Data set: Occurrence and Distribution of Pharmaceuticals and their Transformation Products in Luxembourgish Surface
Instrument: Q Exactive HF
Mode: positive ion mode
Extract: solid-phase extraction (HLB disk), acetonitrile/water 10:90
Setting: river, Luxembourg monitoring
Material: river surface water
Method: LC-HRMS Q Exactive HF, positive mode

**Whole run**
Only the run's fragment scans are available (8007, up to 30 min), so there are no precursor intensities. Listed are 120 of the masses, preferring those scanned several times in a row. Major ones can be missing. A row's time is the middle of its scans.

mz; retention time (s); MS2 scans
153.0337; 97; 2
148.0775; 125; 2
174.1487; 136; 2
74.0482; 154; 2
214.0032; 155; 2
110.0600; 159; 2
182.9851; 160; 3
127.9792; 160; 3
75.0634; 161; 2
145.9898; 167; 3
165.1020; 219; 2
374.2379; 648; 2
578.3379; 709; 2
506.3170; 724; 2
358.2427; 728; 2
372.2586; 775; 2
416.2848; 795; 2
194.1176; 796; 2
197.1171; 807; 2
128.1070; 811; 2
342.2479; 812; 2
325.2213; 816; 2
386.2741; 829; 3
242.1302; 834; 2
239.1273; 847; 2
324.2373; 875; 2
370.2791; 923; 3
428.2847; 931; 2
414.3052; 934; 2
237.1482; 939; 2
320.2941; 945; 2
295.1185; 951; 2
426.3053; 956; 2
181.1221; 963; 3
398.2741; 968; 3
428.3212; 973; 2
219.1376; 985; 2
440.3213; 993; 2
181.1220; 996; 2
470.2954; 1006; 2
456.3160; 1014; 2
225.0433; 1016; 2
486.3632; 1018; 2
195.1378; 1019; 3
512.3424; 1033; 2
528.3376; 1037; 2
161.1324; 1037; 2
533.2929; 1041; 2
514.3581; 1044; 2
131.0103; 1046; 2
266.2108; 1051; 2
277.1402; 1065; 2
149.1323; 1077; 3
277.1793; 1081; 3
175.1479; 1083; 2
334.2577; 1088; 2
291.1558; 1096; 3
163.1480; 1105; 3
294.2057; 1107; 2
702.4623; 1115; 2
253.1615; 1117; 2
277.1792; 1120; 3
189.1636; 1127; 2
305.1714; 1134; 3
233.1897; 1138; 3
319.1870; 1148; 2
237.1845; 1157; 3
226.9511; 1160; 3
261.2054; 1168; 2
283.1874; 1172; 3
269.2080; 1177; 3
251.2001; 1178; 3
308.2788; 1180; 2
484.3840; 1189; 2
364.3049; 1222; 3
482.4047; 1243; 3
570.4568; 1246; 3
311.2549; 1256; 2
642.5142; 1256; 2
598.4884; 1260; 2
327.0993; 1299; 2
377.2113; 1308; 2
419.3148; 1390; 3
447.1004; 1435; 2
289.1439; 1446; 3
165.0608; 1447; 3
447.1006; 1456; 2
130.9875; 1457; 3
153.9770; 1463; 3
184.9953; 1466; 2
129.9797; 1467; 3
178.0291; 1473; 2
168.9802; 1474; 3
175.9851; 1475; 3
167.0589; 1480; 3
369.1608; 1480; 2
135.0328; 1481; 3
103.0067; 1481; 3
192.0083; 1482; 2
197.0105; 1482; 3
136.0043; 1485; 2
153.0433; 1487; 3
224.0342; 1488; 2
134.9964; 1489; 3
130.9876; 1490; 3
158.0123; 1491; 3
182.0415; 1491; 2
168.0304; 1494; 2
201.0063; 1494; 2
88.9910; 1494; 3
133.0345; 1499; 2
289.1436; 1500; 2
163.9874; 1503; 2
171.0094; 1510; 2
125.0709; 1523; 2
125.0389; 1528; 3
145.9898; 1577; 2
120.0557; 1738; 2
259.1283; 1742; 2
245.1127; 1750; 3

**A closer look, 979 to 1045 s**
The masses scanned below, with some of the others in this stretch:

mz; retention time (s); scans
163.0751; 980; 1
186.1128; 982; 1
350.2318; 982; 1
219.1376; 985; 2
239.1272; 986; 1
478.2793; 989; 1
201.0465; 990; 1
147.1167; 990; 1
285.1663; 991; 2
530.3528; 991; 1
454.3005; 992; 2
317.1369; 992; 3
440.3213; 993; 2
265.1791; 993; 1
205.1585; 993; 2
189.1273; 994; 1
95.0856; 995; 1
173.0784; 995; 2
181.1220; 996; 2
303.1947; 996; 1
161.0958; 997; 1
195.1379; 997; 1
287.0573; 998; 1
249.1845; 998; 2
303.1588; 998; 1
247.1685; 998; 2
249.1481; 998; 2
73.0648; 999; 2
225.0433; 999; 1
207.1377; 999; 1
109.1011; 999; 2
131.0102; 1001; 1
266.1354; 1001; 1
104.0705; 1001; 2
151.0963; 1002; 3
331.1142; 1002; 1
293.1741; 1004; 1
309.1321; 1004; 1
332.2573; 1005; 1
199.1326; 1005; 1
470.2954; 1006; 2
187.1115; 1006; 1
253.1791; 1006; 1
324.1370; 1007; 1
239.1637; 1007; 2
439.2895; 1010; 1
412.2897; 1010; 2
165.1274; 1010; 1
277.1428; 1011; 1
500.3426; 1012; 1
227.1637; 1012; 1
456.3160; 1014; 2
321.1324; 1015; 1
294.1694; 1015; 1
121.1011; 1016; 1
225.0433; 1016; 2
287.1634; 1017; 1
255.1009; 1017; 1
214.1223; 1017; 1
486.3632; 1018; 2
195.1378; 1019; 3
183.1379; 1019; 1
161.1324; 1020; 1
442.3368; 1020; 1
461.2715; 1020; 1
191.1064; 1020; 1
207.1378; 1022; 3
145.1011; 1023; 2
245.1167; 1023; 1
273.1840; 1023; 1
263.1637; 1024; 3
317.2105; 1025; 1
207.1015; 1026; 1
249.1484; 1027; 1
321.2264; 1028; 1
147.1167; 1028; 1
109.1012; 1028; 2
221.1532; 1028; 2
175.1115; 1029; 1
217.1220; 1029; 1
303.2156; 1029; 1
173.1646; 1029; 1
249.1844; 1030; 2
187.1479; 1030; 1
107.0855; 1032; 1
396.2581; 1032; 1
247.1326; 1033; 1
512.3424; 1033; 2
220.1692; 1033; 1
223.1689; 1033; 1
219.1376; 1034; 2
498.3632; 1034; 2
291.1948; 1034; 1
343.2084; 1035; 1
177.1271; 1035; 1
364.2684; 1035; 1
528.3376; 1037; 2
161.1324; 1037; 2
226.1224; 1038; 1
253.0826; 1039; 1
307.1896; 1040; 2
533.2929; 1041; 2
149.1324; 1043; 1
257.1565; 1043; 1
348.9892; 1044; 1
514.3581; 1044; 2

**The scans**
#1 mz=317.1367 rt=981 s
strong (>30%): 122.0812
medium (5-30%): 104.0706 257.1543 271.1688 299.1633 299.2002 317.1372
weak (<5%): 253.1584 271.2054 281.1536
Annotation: Formula candidates: C12H22N4O4P+ 0.11. By mass alone: 122.0812 C4H12NO3+, 104.0706 C4H10NO2+.

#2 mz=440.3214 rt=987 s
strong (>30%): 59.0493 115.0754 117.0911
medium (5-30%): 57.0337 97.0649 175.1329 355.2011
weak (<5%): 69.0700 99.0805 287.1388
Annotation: Likely formula C21H42O8 ([M+NH4]+, ion C21H46NO8+). (p = 1.00). Class: Organooxygen compounds.
Possible structures for C21H42O8 [M+NH4]+ (probability): CC(O)COC(C)COC(C)COC(C)COC(C)COC(C)COCC1CO1 (in silico) 0.10 | CC(=O)COC(C)COC(C)COC(C)COC(C)COC(C)COC(C)CO (in silico) 0.03 | something else 0.87
Annotated peaks: 175.1329 = C9H19O3+ | 117.0911 = C6H13O2+ | 115.0754 = C6H11O2+ | 97.0649 = C6H9O+ | 59.0493 = C3H7O+ | 57.0337 = C3H5O+

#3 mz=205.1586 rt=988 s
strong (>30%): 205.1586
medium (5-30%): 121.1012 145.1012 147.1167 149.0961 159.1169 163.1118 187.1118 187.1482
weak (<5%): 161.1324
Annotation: Ion formula C14H21O+; adduct and structure open. (p = 1.00).
Annotated peaks: 205.1586 = C14H21O+ (precursor) | 187.1482 = C14H19+ loss of H2O | 163.1118 = C11H15O+ loss of C3H6 | 161.1324 = C12H17+ loss of C2H4O | 159.1169 = C12H15+ loss of C2H6O | 149.0961 = C10H13O+ loss of C4H8 | 147.1167 = C11H15+ loss of C3H6O | 145.1012 = C11H13+ loss of C3H8O | 121.1012 = C9H13+ loss of C5H8O

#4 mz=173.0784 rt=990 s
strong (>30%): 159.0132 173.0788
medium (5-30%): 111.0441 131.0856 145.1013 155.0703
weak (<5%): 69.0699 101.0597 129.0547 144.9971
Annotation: Unknown.

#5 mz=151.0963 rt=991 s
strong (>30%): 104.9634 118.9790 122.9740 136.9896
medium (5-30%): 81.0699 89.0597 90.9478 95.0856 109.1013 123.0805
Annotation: Likely formula C6H14O4 ([M+H]+, ion C6H15O4+). Some main peaks are unassigned, so the spectrum may be mixed.

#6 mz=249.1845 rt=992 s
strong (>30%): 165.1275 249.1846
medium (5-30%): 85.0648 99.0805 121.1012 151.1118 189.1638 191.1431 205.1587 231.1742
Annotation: Ion formula C16H25O2+; adduct and structure open. (p = 1.00).
Annotated peaks: 249.1846 = C16H25O2+ (precursor) | 231.1742 = C16H23O+ loss of H2O | 205.1587 = C14H21O+ loss of C2H4O | 191.1431 = C13H19O+ loss of C3H6O | 189.1638 = C14H21+ loss of C2H4O2 | 165.1275 = C11H17O+ loss of C5H8O | 151.1118 = C10H15O+ loss of C6H10O | 121.1012 = C9H13+ loss of C7H12O2 | 99.0805 = C6H11O+ loss of C10H14O | 85.0648 = C5H9O+ loss of C11H16O

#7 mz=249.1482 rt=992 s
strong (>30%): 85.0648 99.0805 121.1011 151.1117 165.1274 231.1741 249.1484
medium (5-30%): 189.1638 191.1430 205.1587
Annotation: Likely formula C15H20O3 ([M+H]+, ion C15H21O3+). (p = 0.95).
Annotated peaks: 249.1484 = C15H21O3+ (precursor) | 205.1587 = C14H21O+ loss of CO2 | 191.1430 = C13H19O+ loss of C2H2O2 | 165.1274 = C11H17O+ loss of C4H4O2 | 151.1117 = C10H15O+ loss of C5H6O2 | 121.1011 = C9H13+ loss of C6H8O3 | 99.0805 = C6H11O+ loss of C9H10O2 | 85.0648 = C5H9O+ loss of C10H12O2

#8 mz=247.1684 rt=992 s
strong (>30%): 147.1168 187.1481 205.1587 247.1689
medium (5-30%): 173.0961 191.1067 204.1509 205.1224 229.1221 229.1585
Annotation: Ion formula C16H23O2+; adduct and structure open. (p = 0.99).
Annotated peaks: 247.1689 = C16H23O2+ (precursor) | 229.1585 = C16H21O+ loss of H2O | 205.1587 = C14H21O+ loss of C2H2O | 205.1224 = C13H17O2+ loss of C3H6 | 204.1509 = C14H20O+• | 191.1067 = C12H15O2+ loss of C4H8 | 187.1481 = C14H19+ loss of C2H4O2 | 173.0961 = C12H13O+ loss of C4H10O | 147.1168 = C11H15+ loss of C5H8O2

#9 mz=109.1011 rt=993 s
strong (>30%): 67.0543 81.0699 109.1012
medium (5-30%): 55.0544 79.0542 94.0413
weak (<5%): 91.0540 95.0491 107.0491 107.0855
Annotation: Ion formula C8H13+; adduct and structure open. (p = 1.00).
Annotated peaks: 109.1012 = C8H13+ (precursor) | 81.0699 = C6H9+ loss of C2H4 | 79.0542 = C6H7+ loss of C2H6 | 67.0543 = C5H7+ loss of C3H6 | 55.0544 = C4H7+ loss of C4H6

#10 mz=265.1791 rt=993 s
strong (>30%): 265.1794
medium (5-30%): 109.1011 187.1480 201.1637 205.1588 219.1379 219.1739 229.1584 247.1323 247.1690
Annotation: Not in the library, but it fragments like parthenolide (C=C1C(=O)OC2C1CCC(C)=CCCC1(C)OC21) offset by +16.0313 = +CH4. Likely C16H24O3, observed as [M+H]+. Treat the relationship as a lead only.
Annotated peaks: 265.1794 = C16H25O3+ (precursor) | 247.1690 = C16H23O2+ loss of H2O | 229.1584 = C16H21O+ loss of 2 H2O | 219.1739 = C15H23O+ loss of CH2O2 | 219.1379 = C14H19O2+ loss of C2H6O | 205.1588 = C14H21O+ loss of C2H4O2 | 201.1637 = C15H21+ loss of CH2O2 + H2O | 187.1480 = C14H19+ loss of C2H6O3 | 109.1011 = C8H13+ loss of C8H12O3

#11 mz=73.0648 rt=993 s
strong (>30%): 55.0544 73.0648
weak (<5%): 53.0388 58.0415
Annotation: Likely formula C4H8O ([M+H]+, ion C4H9O+). (p = 0.95). Class: Organooxygen compounds.
Possible structures for C4H8O [M+H]+ (probability): Butanone, CCC(C)=O 0.47 | 2-methylpropanal, CC(C)C=O 0.11 | something else 0.42
Annotated peaks: 73.0648 = C4H9O+ (precursor) | 55.0544 = C4H7+ loss of H2O

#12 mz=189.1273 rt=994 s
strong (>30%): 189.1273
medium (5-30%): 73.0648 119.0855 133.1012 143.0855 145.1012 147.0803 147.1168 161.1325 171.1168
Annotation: Ion formula C13H17O+; adduct and structure open. (p = 1.00).
Annotated peaks: 189.1273 = C13H17O+ (precursor) | 171.1168 = C13H15+ loss of H2O | 161.1325 = C12H17+ loss of CO | 147.1168 = C11H15+ loss of C2H2O | 147.0803 = C10H11O+ loss of C3H6 | 145.1012 = C11H13+ loss of C2H4O | 143.0855 = C11H11+ loss of C2H6O | 133.1012 = C10H13+ loss of C3H4O | 119.0855 = C9H11+ loss of C4H6O | 73.0648 = C4H9O+ loss of C9H8

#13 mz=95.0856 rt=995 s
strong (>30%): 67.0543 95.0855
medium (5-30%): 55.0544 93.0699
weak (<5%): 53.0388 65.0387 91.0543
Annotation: Ion formula C7H11+; adduct and structure open. (p = 1.00).
Annotated peaks: 95.0855 = C7H11+ (precursor) | 67.0543 = C5H7+ loss of C2H4 | 65.0387 = C5H5+ loss of C2H6 | 55.0544 = C4H7+ loss of C3H4

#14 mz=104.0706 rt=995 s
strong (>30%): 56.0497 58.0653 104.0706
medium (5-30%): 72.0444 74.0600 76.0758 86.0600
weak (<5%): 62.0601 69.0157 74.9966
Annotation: Ion formula C4H10NO2+; adduct and structure open. (p = 1.00).
Annotated peaks: 104.0706 = C4H10NO2+ (precursor) | 86.0600 = C4H8NO+ loss of H2O | 76.0758 = C3H10NO+ loss of CO | 74.0600 = C3H8NO+ loss of CH2O | 72.0444 = C3H6NO+ loss of CH4O | 62.0601 = C2H8NO+ loss of C2H2O | 58.0653 = C3H8N+ loss of CH2O2 | 56.0497 = C3H6N+ loss of CH4O2

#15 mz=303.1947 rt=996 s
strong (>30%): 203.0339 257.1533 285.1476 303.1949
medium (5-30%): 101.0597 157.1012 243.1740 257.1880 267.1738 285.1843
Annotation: Ion formula C19H27O3+; adduct and structure open. (p = 1.00).
Annotated peaks: 303.1949 = C19H27O3+ (precursor) | 285.1843 = C19H25O2+ loss of H2O | 267.1738 = C19H23O+ loss of 2 H2O | 257.1533 = C17H21O2+ loss of C2H6O | 243.1740 = C17H23O+ loss of C2H4O2 | 157.1012 = C12H13+ loss of C7H14O3 | 101.0597 = C5H9O2+

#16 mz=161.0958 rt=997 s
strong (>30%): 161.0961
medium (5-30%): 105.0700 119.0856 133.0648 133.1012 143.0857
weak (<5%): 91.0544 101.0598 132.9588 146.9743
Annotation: Ion formula C11H13O+; adduct and structure open. (p = 0.99).
Annotated peaks: 161.0961 = C11H13O+ (precursor) | 143.0857 = C11H11+ loss of H2O | 133.1012 = C10H13+ loss of CO | 133.0648 = C9H9O+ loss of C2H4 | 119.0856 = C9H11+ loss of C2H2O | 105.0700 = C8H9+ loss of C3H4O | 91.0544 = C7H7+ loss of C4H6O

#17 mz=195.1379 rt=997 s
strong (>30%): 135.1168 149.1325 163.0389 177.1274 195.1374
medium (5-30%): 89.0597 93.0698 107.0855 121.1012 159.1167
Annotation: Ion formula C12H19O2+; adduct and structure open. (p = 1.00).
Annotated peaks: 195.1374 = C12H19O2+ (precursor) | 177.1274 = C12H17O+ loss of H2O | 159.1167 = C12H15+ loss of 2 H2O | 149.1325 = C11H17+ loss of CH2O2 | 135.1168 = C10H15+ loss of C2H4O2 | 121.1012 = C9H13+ loss of C3H6O2 | 107.0855 = C8H11+ loss of C4H8O2 | 93.0698 = C7H9+ loss of C5H10O2

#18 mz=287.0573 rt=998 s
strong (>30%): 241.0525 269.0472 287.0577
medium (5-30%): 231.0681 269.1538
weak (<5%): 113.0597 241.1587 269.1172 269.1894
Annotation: Level 2: Oxazepam | C15H11ClN2O2 | [M+H]+ | O=C1Nc2ccc(Cl)cc2C(c2ccccc2)=NC1O. (Organoheterocyclic compounds / Benzodiazepines).
Annotated peaks: 287.0577 = C15H12ClN2O2+ (precursor) | 269.0472 = C15H10ClN2O+ loss of H2O | 241.0525 = C14H10ClN2+ loss of CH2O2 | 231.0681 = C13H12ClN2+ loss of C2O2

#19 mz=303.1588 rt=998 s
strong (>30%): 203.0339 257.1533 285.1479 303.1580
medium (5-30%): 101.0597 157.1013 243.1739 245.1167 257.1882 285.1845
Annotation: Ion formula C18H23O4+; adduct and structure open. (p = 0.98).
Annotated peaks: 303.1580 = C18H23O4+ (precursor) | 285.1479 = C18H21O3+ loss of H2O | 257.1533 = C17H21O2+ loss of CH2O2 | 245.1167 = C15H17O3+ loss of C3H6O | 203.0339 = C11H7O4+ loss of C7H16 | 157.1013 = C12H13+ loss of C6H10O4 | 101.0597 = C5H9O2+

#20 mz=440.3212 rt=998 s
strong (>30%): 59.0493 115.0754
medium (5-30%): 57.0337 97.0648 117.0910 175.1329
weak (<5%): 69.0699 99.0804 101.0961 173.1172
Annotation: Likely formula C21H42O8 ([M+NH4]+, ion C21H46NO8+). (p = 1.00). Class: Organooxygen compounds.
Possible structures for C21H42O8 [M+NH4]+ (probability): CC(O)COC(C)COC(C)COC(C)COC(C)COC(C)COCC1CO1 (in silico) 0.10 | CC(=O)COC(C)COC(C)COC(C)COC(C)COC(C)COC(C)CO (in silico) 0.03 | something else 0.87
Annotated peaks: 175.1329 = C9H19O3+ | 117.0910 = C6H13O2+ | 115.0754 = C6H11O2+ | 97.0648 = C6H9O+ | 59.0493 = C3H7O+ | 57.0337 = C3H5O+

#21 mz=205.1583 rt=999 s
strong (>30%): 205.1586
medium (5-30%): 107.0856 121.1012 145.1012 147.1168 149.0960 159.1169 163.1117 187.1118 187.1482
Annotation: Ion formula C14H21O+; adduct and structure open. (p = 1.00).
Annotated peaks: 205.1586 = C14H21O+ (precursor) | 187.1482 = C14H19+ loss of H2O | 163.1117 = C11H15O+ loss of C3H6 | 159.1169 = C12H15+ loss of C2H6O | 149.0960 = C10H13O+ loss of C4H8 | 147.1168 = C11H15+ loss of C3H6O | 145.1012 = C11H13+ loss of C3H8O | 121.1012 = C9H13+ loss of C5H8O | 107.0856 = C8H11+ loss of C6H10O

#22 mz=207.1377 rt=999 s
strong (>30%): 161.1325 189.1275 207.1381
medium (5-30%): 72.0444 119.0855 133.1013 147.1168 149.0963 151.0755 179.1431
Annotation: Ion formula C13H19O2+; adduct and structure open. (p = 1.00).
Annotated peaks: 207.1381 = C13H19O2+ (precursor) | 189.1275 = C13H17O+ loss of H2O | 179.1431 = C12H19O+ loss of CO | 161.1325 = C12H17+ loss of CH2O2 | 151.0755 = C9H11O2+ loss of C4H8 | 149.0963 = C10H13O+ loss of C3H6O | 147.1168 = C11H15+ loss of C2H4O2 | 133.1013 = C10H13+ loss of C3H6O2 | 119.0855 = C9H11+ loss of C4H8O2

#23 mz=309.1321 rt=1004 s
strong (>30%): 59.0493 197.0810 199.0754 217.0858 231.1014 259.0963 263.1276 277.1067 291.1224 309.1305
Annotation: Likely formula C16H20O6 ([M+H]+, ion C16H21O6+). (p = 0.89).
Annotated peaks: 309.1305 = C16H21O6+ (precursor) | 291.1224 = C16H19O5+ loss of H2O | 277.1067 = C15H17O5+ loss of CH4O | 263.1276 = C15H19O4+ loss of CH2O2 | 259.0963 = C15H15O4+ | 231.1014 = C14H15O3+ loss of C2H6O3 | 217.0858 = C13H13O3+ loss of C3H8O3 | 199.0754 = C13H11O2+ | 197.0810 = C10H13O4+ loss of C6H8O2 | 59.0493 = C3H7O+

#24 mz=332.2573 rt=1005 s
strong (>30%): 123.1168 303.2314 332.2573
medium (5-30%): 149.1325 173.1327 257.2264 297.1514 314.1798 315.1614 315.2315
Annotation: Ion formula C21H34NO2+; adduct and structure open. (p = 0.98).
Annotated peaks: 332.2573 = C21H34NO2+ (precursor) | 315.2315 = C21H31O2+ loss of NH3 | 303.2314 = C20H31O2+ loss of CH3N | 257.2264 = C19H29+ loss of C2H5NO2 | 173.1327 = C13H17+ loss of C8H17NO2 | 149.1325 = C11H17+ loss of C10H17NO2 | 123.1168 = C9H15+

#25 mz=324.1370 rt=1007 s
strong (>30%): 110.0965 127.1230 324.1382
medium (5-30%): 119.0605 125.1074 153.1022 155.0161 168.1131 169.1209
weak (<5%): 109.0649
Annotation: [M+H]+, C15H21N3O3S, Cc1ccc(S(=O)(=O)NC(=O)NN2CC3CCCC3C2)cc1, Gliclazide [level 2]. Compound class: Benzene and substituted derivatives.
Annotated peaks: 324.1382 = C15H22N3O3S+ (precursor) | 168.1131 = C8H14N3O+ from *NC(=O)NN1CC2CCCC2C1 | 155.0161 = C7H7O2S+ from *S(=O)(=O)c1ccc(C)cc1 | 153.1022 = C8H13N2O+ from *C(=O)NN1CC2CCCC2C1 | 127.1230 = C7H15N2+ from *NN1CC2CCCC2C1 | 125.1074 = C7H13N2+ from *NN1CC2CCCC2C1 | 119.0605 = C7H7N2+ | 110.0965 = C7H12N+ from *N1CC2CCCC2C1 | 109.0649 = C7H9O+

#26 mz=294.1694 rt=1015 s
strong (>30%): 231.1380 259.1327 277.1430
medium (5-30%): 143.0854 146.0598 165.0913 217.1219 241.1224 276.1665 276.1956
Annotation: Likely formula C16H20O4 ([M+NH4]+, ion C16H24NO4+). (p = 0.90).
Possible structures for C16H20O4 [M+NH4]+ (probability): CC1=C(C)C(=O)C(CCC2(C)CCC(=O)O2)=C(C)C1=O 0.10 | something else 0.90
Annotated peaks: 277.1430 = C16H21O4+ loss of NH3 | 259.1327 = C16H19O3+ loss of H2O + NH3 | 241.1224 = C16H17O2+ loss of 2 H2O + NH3 | 231.1380 = C15H19O2+ loss of CH5NO2 | 217.1219 = C14H17O2+ loss of C2H7NO2 | 165.0913 = C10H13O2+ loss of C6H11NO2 | 143.0854 = C11H11+ loss of C5H13NO4

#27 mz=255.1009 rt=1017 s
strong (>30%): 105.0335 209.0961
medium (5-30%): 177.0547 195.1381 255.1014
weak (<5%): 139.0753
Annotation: C16H14O3, seen as [M+H]+; assigned to Ketoprofen, CC(C(=O)O)c1cccc(C(=O)c2ccccc2)c1. (p = 0.91). Class: Benzene and substituted derivatives.
Possible structures for C16H14O3 [M+H]+ (probability): Ketoprofen, CC(C(=O)O)c1cccc(C(=O)c2ccccc2)c1 0.91 | something else 0.09
Annotated peaks: 255.1014 = C16H15O3+ (precursor) | 209.0961 = C15H13O+ loss of CH2O2 | 177.0547 = C10H9O3+ from *C(=O)c1cccc(C(C)C(=O)O)c1 | 105.0335 = C7H5O+ benzoyl

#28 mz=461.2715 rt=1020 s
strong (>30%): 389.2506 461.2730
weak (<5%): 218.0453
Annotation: Likely formula C21H42O9 ([M+Na]+, ion C21H42NaO9+). This scan alone may not settle the call. (p = 0.77).
Possible structures for C21H42O9 [M+Na]+ (probability): CCCCCCOCCOCCOCCOCCOCCOCCOCCC(=O)O 0.32 | something else 0.68
Annotated peaks: 461.2730 = C21H42NaO9+ (precursor) | 389.2506 = C18H38NaO7+ loss of C3H4O2

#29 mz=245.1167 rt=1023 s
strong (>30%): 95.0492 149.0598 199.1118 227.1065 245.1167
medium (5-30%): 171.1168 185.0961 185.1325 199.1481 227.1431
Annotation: Ion formula C15H17O3+; adduct and structure open. (p = 1.00).
Annotated peaks: 245.1167 = C15H17O3+ (precursor) | 227.1065 = C15H15O2+ loss of H2O | 199.1118 = C14H15O+ loss of CH2O2 | 185.0961 = C13H13O+ loss of C2H4O2 | 171.1168 = C13H15+ loss of C2H2O3 | 149.0598 = C9H9O2+ loss of C6H8O | 95.0492 = C6H7O+ loss of C9H10O2

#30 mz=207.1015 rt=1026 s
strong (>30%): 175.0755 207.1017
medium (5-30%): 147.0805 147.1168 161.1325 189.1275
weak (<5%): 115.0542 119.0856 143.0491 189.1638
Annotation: Ion formula C12H15O3+; adduct and structure open. (p = 1.00).
Annotated peaks: 207.1017 = C12H15O3+ (precursor) | 175.0755 = C11H11O2+ loss of CH4O | 147.0805 = C10H11O+ loss of C2H4O2 | 143.0491 = C10H7O+ | 119.0856 = C9H11+ loss of C3H4O3 | 115.0542 = C9H7+ loss of C3H8O3

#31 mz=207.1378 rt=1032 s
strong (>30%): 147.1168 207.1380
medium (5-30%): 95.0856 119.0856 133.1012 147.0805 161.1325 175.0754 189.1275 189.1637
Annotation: Ion formula C13H19O2+; adduct and structure open. (p = 1.00).
Annotated peaks: 207.1380 = C13H19O2+ (precursor) | 189.1275 = C13H17O+ loss of H2O | 161.1325 = C12H17+ loss of CH2O2 | 147.1168 = C11H15+ loss of C2H4O2 | 147.0805 = C10H11O+ loss of C3H8O | 133.1012 = C10H13+ loss of C3H6O2 | 119.0856 = C9H11+ loss of C4H8O2 | 95.0856 = C7H11+ loss of C6H8O2

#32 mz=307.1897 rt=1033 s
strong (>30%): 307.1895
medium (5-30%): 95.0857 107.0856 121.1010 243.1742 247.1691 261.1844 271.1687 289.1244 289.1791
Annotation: Ion formula C18H27O4+; adduct and structure open. (p = 0.97).
Annotated peaks: 307.1895 = C18H27O4+ (precursor) | 289.1791 = C18H25O3+ loss of H2O | 271.1687 = C18H23O2+ loss of 2 H2O | 261.1844 = C17H25O2+ loss of CH2O2 | 247.1691 = C16H23O2+ loss of C2H4O2 | 243.1742 = C17H23O+ loss of CH2O2 + H2O | 121.1010 = C9H13+ loss of C9H14O4 | 107.0856 = C8H11+ | 95.0857 = C7H11+

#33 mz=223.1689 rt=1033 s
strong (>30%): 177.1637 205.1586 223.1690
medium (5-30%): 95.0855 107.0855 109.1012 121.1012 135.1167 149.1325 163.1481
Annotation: Ion formula C14H23O2+; adduct and structure open. (p = 1.00).
Annotated peaks: 223.1690 = C14H23O2+ (precursor) | 205.1586 = C14H21O+ loss of H2O | 177.1637 = C13H21+ loss of CH2O2 | 163.1481 = C12H19+ loss of C2H4O2 | 149.1325 = C11H17+ loss of C3H6O2 | 135.1167 = C10H15+ loss of C4H8O2 | 121.1012 = C9H13+ loss of C5H10O2 | 109.1012 = C8H13+ loss of C6H10O2 | 107.0855 = C8H11+ loss of C6H12O2 | 95.0855 = C7H11+ loss of C7H12O2

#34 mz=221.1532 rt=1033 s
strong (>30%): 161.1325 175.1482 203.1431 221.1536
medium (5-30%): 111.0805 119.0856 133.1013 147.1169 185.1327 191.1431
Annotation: Ion formula C14H21O2+; adduct and structure open. (p = 1.00).
Annotated peaks: 221.1536 = C14H21O2+ (precursor) | 203.1431 = C14H19O+ loss of H2O | 191.1431 = C13H19O+ loss of CH2O | 185.1327 = C14H17+ loss of 2 H2O | 175.1482 = C13H19+ loss of CH2O2 | 161.1325 = C12H17+ loss of C2H4O2 | 147.1169 = C11H15+ loss of C3H6O2 | 133.1013 = C10H13+ loss of C4H8O2 | 119.0856 = C9H11+ loss of C5H10O2 | 111.0805 = C7H11O+ loss of C7H10O

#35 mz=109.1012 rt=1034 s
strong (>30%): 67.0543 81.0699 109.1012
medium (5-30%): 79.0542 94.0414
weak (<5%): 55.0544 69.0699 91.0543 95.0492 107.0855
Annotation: Ion formula C8H13+; adduct and structure open. (p = 1.00).
Annotated peaks: 109.1012 = C8H13+ (precursor) | 81.0699 = C6H9+ loss of C2H4 | 79.0542 = C6H7+ loss of C2H6 | 67.0543 = C5H7+ loss of C3H6 | 55.0544 = C4H7+ loss of C4H6

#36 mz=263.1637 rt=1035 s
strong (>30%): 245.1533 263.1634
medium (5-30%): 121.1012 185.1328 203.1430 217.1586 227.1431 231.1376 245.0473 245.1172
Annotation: Ion formula C16H23O3+; adduct and structure open. (p = 1.00).
Annotated peaks: 263.1634 = C16H23O3+ (precursor) | 245.1533 = C16H21O2+ loss of H2O | 231.1376 = C15H19O2+ loss of CH4O | 227.1431 = C16H19O+ loss of 2 H2O | 217.1586 = C15H21O+ loss of CH2O2 | 203.1430 = C14H19O+ loss of C2H4O2 | 185.1328 = C14H17+ loss of C2H6O3 | 121.1012 = C9H13+ loss of C7H10O3

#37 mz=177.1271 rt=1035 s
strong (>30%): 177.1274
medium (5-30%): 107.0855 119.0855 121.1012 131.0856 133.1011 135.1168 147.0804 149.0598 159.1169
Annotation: Ion formula C12H17O+; adduct and structure open. (p = 1.00).
Annotated peaks: 177.1274 = C12H17O+ (precursor) | 159.1169 = C12H15+ loss of H2O | 147.0804 = C10H11O+ loss of C2H6 | 135.1168 = C10H15+ loss of C2H2O | 133.1011 = C10H13+ loss of C2H4O | 131.0856 = C10H11+ loss of C2H6O | 121.1012 = C9H13+ loss of C3H4O | 119.0855 = C9H11+ loss of C3H6O | 107.0855 = C8H11+ loss of C4H6O

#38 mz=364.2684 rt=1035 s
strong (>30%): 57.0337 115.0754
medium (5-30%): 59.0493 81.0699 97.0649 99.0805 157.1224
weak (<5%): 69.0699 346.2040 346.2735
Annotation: Likely formula C18H34O6 ([M+NH4]+, ion C18H38NO6+). (p = 0.97).
Annotated peaks: 157.1224 = C9H17O2+ | 115.0754 = C6H11O2+ | 99.0805 = C6H11O+ | 97.0649 = C6H9O+ | 81.0699 = C6H9+ | 59.0493 = C3H7O+ | 57.0337 = C3H5O+

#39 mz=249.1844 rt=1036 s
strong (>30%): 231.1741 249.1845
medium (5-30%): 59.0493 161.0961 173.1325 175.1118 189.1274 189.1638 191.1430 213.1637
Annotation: Likely formula C16H24O2 ([M+H]+, ion C16H25O2+). (p = 0.79).
Annotated peaks: 249.1845 = C16H25O2+ (precursor) | 231.1741 = C16H23O+ loss of H2O | 213.1637 = C16H21+ loss of 2 H2O | 191.1430 = C13H19O+ loss of C3H6O | 189.1638 = C14H21+ loss of C2H4O2 | 189.1274 = C13H17O+ loss of C3H8O | 175.1118 = C12H15O+ loss of C4H10O | 173.1325 = C13H17+ loss of C3H8O2 | 161.0961 = C11H13O+ loss of C5H12O | 59.0493 = C3H7O+ loss of C13H18O

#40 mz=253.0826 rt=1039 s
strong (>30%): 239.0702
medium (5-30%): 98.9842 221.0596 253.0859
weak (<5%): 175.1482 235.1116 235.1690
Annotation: Ion formula C14H14NaO3+; adduct and structure open. This ion alone may not settle the call.

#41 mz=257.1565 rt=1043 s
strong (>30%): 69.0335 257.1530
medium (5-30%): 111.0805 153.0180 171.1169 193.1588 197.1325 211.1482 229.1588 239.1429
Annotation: No annotation.

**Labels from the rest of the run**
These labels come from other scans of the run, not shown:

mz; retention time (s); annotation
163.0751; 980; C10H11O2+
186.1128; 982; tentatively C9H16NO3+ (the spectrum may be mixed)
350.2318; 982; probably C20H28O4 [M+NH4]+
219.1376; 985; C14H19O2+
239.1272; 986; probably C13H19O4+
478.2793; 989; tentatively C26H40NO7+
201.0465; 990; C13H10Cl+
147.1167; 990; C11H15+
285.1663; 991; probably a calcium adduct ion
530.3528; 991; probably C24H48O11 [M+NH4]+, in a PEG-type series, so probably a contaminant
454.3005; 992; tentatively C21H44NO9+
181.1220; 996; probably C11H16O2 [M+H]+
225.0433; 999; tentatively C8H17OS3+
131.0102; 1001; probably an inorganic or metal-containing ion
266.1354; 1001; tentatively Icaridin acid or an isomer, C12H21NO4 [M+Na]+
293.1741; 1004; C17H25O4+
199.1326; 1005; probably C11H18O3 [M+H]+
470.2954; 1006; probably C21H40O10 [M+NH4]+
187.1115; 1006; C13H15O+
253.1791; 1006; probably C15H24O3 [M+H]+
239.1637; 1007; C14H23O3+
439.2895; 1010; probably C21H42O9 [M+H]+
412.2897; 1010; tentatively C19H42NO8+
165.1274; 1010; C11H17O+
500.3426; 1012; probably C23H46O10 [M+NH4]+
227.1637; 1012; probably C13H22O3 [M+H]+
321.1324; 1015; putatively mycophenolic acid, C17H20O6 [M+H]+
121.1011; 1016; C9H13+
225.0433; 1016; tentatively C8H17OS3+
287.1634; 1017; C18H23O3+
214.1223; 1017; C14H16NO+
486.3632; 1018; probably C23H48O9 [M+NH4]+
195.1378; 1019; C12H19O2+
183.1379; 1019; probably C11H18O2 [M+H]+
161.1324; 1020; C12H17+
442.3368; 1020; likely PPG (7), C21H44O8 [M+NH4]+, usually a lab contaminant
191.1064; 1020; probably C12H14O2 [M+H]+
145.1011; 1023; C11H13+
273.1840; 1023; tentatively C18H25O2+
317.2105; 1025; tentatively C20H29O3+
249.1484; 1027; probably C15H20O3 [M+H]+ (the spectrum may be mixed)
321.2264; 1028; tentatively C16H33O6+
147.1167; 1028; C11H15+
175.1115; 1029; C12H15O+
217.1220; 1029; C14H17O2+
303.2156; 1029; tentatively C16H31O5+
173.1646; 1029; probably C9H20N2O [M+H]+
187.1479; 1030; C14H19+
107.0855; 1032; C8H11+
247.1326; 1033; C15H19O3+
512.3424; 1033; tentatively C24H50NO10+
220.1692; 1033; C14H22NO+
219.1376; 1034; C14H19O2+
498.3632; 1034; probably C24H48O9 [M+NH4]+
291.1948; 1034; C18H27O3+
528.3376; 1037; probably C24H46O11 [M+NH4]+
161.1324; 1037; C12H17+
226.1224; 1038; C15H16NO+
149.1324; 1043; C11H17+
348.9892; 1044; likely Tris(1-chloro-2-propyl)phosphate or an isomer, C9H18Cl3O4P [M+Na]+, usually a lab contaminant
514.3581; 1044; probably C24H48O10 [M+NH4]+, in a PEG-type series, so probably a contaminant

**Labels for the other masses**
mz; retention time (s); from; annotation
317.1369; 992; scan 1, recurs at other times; unknown (perhaps background, or a peak's tail)
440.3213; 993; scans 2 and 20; probably C21H42O8 [M+NH4]+, in a PEG-type series, so probably a contaminant
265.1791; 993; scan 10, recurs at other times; probably C16H24O3 [M+H]+ (perhaps background, or a peak's tail)
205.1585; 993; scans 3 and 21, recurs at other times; C14H21O+ (perhaps background, or a peak's tail)
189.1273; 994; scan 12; C13H17O+
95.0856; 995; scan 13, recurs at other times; C7H11+ (perhaps background, or a peak's tail)
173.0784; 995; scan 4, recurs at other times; unknown (perhaps background, or a peak's tail)
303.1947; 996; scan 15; C19H27O3+
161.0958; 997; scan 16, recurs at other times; C11H13O+ (perhaps background, or a peak's tail)
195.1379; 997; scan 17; C12H19O2+
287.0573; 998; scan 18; putatively Oxazepam, C15H11ClN2O2 [M+H]+
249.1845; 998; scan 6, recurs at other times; C16H25O2+ (perhaps background, or a peak's tail)
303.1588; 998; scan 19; C18H23O4+
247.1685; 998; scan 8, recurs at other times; C16H23O2+ (perhaps background, or a peak's tail)
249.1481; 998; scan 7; probably C15H20O3 [M+H]+
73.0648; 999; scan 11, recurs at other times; probably C4H8O [M+H]+ (perhaps background, or a peak's tail)
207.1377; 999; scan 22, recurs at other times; C13H19O2+ (perhaps background, or a peak's tail)
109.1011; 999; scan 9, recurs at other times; C8H13+ (perhaps background, or a peak's tail)
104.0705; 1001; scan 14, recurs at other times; C4H10NO2+ (perhaps background, or a peak's tail)
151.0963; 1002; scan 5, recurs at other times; probably C6H14O4 [M+H]+ (the spectrum may be mixed) (perhaps background, or a peak's tail)
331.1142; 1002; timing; probably [M+Na]+ of the molecule that gives 309.1321 (C16H20O6)
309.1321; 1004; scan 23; probably C16H20O6 [M+H]+
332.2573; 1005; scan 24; C21H34NO2+
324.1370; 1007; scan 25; putatively Gliclazide, C15H21N3O3S [M+H]+
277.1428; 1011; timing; probably [M+H]+ of the molecule that gives 294.1694 (C16H20O4)
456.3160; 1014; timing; probably [M+NH4]+ of the molecule that gives 439.2895 (C21H42O9)
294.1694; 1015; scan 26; probably C16H20O4 [M+NH4]+
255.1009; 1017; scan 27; Ketoprofen, C16H14O3 [M+H]+
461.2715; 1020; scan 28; probably C21H42O9 [M+Na]+
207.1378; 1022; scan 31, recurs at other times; C13H19O2+ (perhaps background, or a peak's tail)
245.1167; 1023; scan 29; C15H17O3+
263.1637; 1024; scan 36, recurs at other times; C16H23O3+ (perhaps background, or a peak's tail)
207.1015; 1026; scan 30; C12H15O3+
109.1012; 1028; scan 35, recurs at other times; C8H13+ (perhaps background, or a peak's tail)
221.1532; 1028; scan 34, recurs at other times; C14H21O2+ (perhaps background, or a peak's tail)
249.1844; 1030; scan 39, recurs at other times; probably C16H24O2 [M+H]+ (perhaps background, or a peak's tail)
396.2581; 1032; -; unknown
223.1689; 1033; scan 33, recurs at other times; C14H23O2+ (perhaps background, or a peak's tail)
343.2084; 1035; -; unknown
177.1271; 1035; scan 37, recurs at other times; C12H17O+ (perhaps background, or a peak's tail)
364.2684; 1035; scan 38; probably C18H34O6 [M+NH4]+
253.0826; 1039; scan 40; probably C14H14NaO3+
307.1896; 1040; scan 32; C18H27O4+
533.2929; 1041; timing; probably [M+Na]+ of the molecule that gives 528.3376 (C24H46O11)
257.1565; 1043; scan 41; unknown

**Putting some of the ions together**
- At 1004 s, 2 masses probably come from one molecule, C16H20O6: 309.1321 [M+H]+ and 331.1142 [M+Na]+.
- At 1010 s, 2 masses probably come from one molecule, C21H42O9: 439.2895 [M+H]+ and 456.3160 [M+NH4]+.
- At 1015 s, 2 masses probably come from one molecule, C16H20O4: 294.1694 [M+NH4]+ and 277.1428 [M+H]+.
- At 1037 s, 2 masses probably come from one molecule, C24H46O11: 528.3376 [M+NH4]+ and 533.2929 [M+Na]+.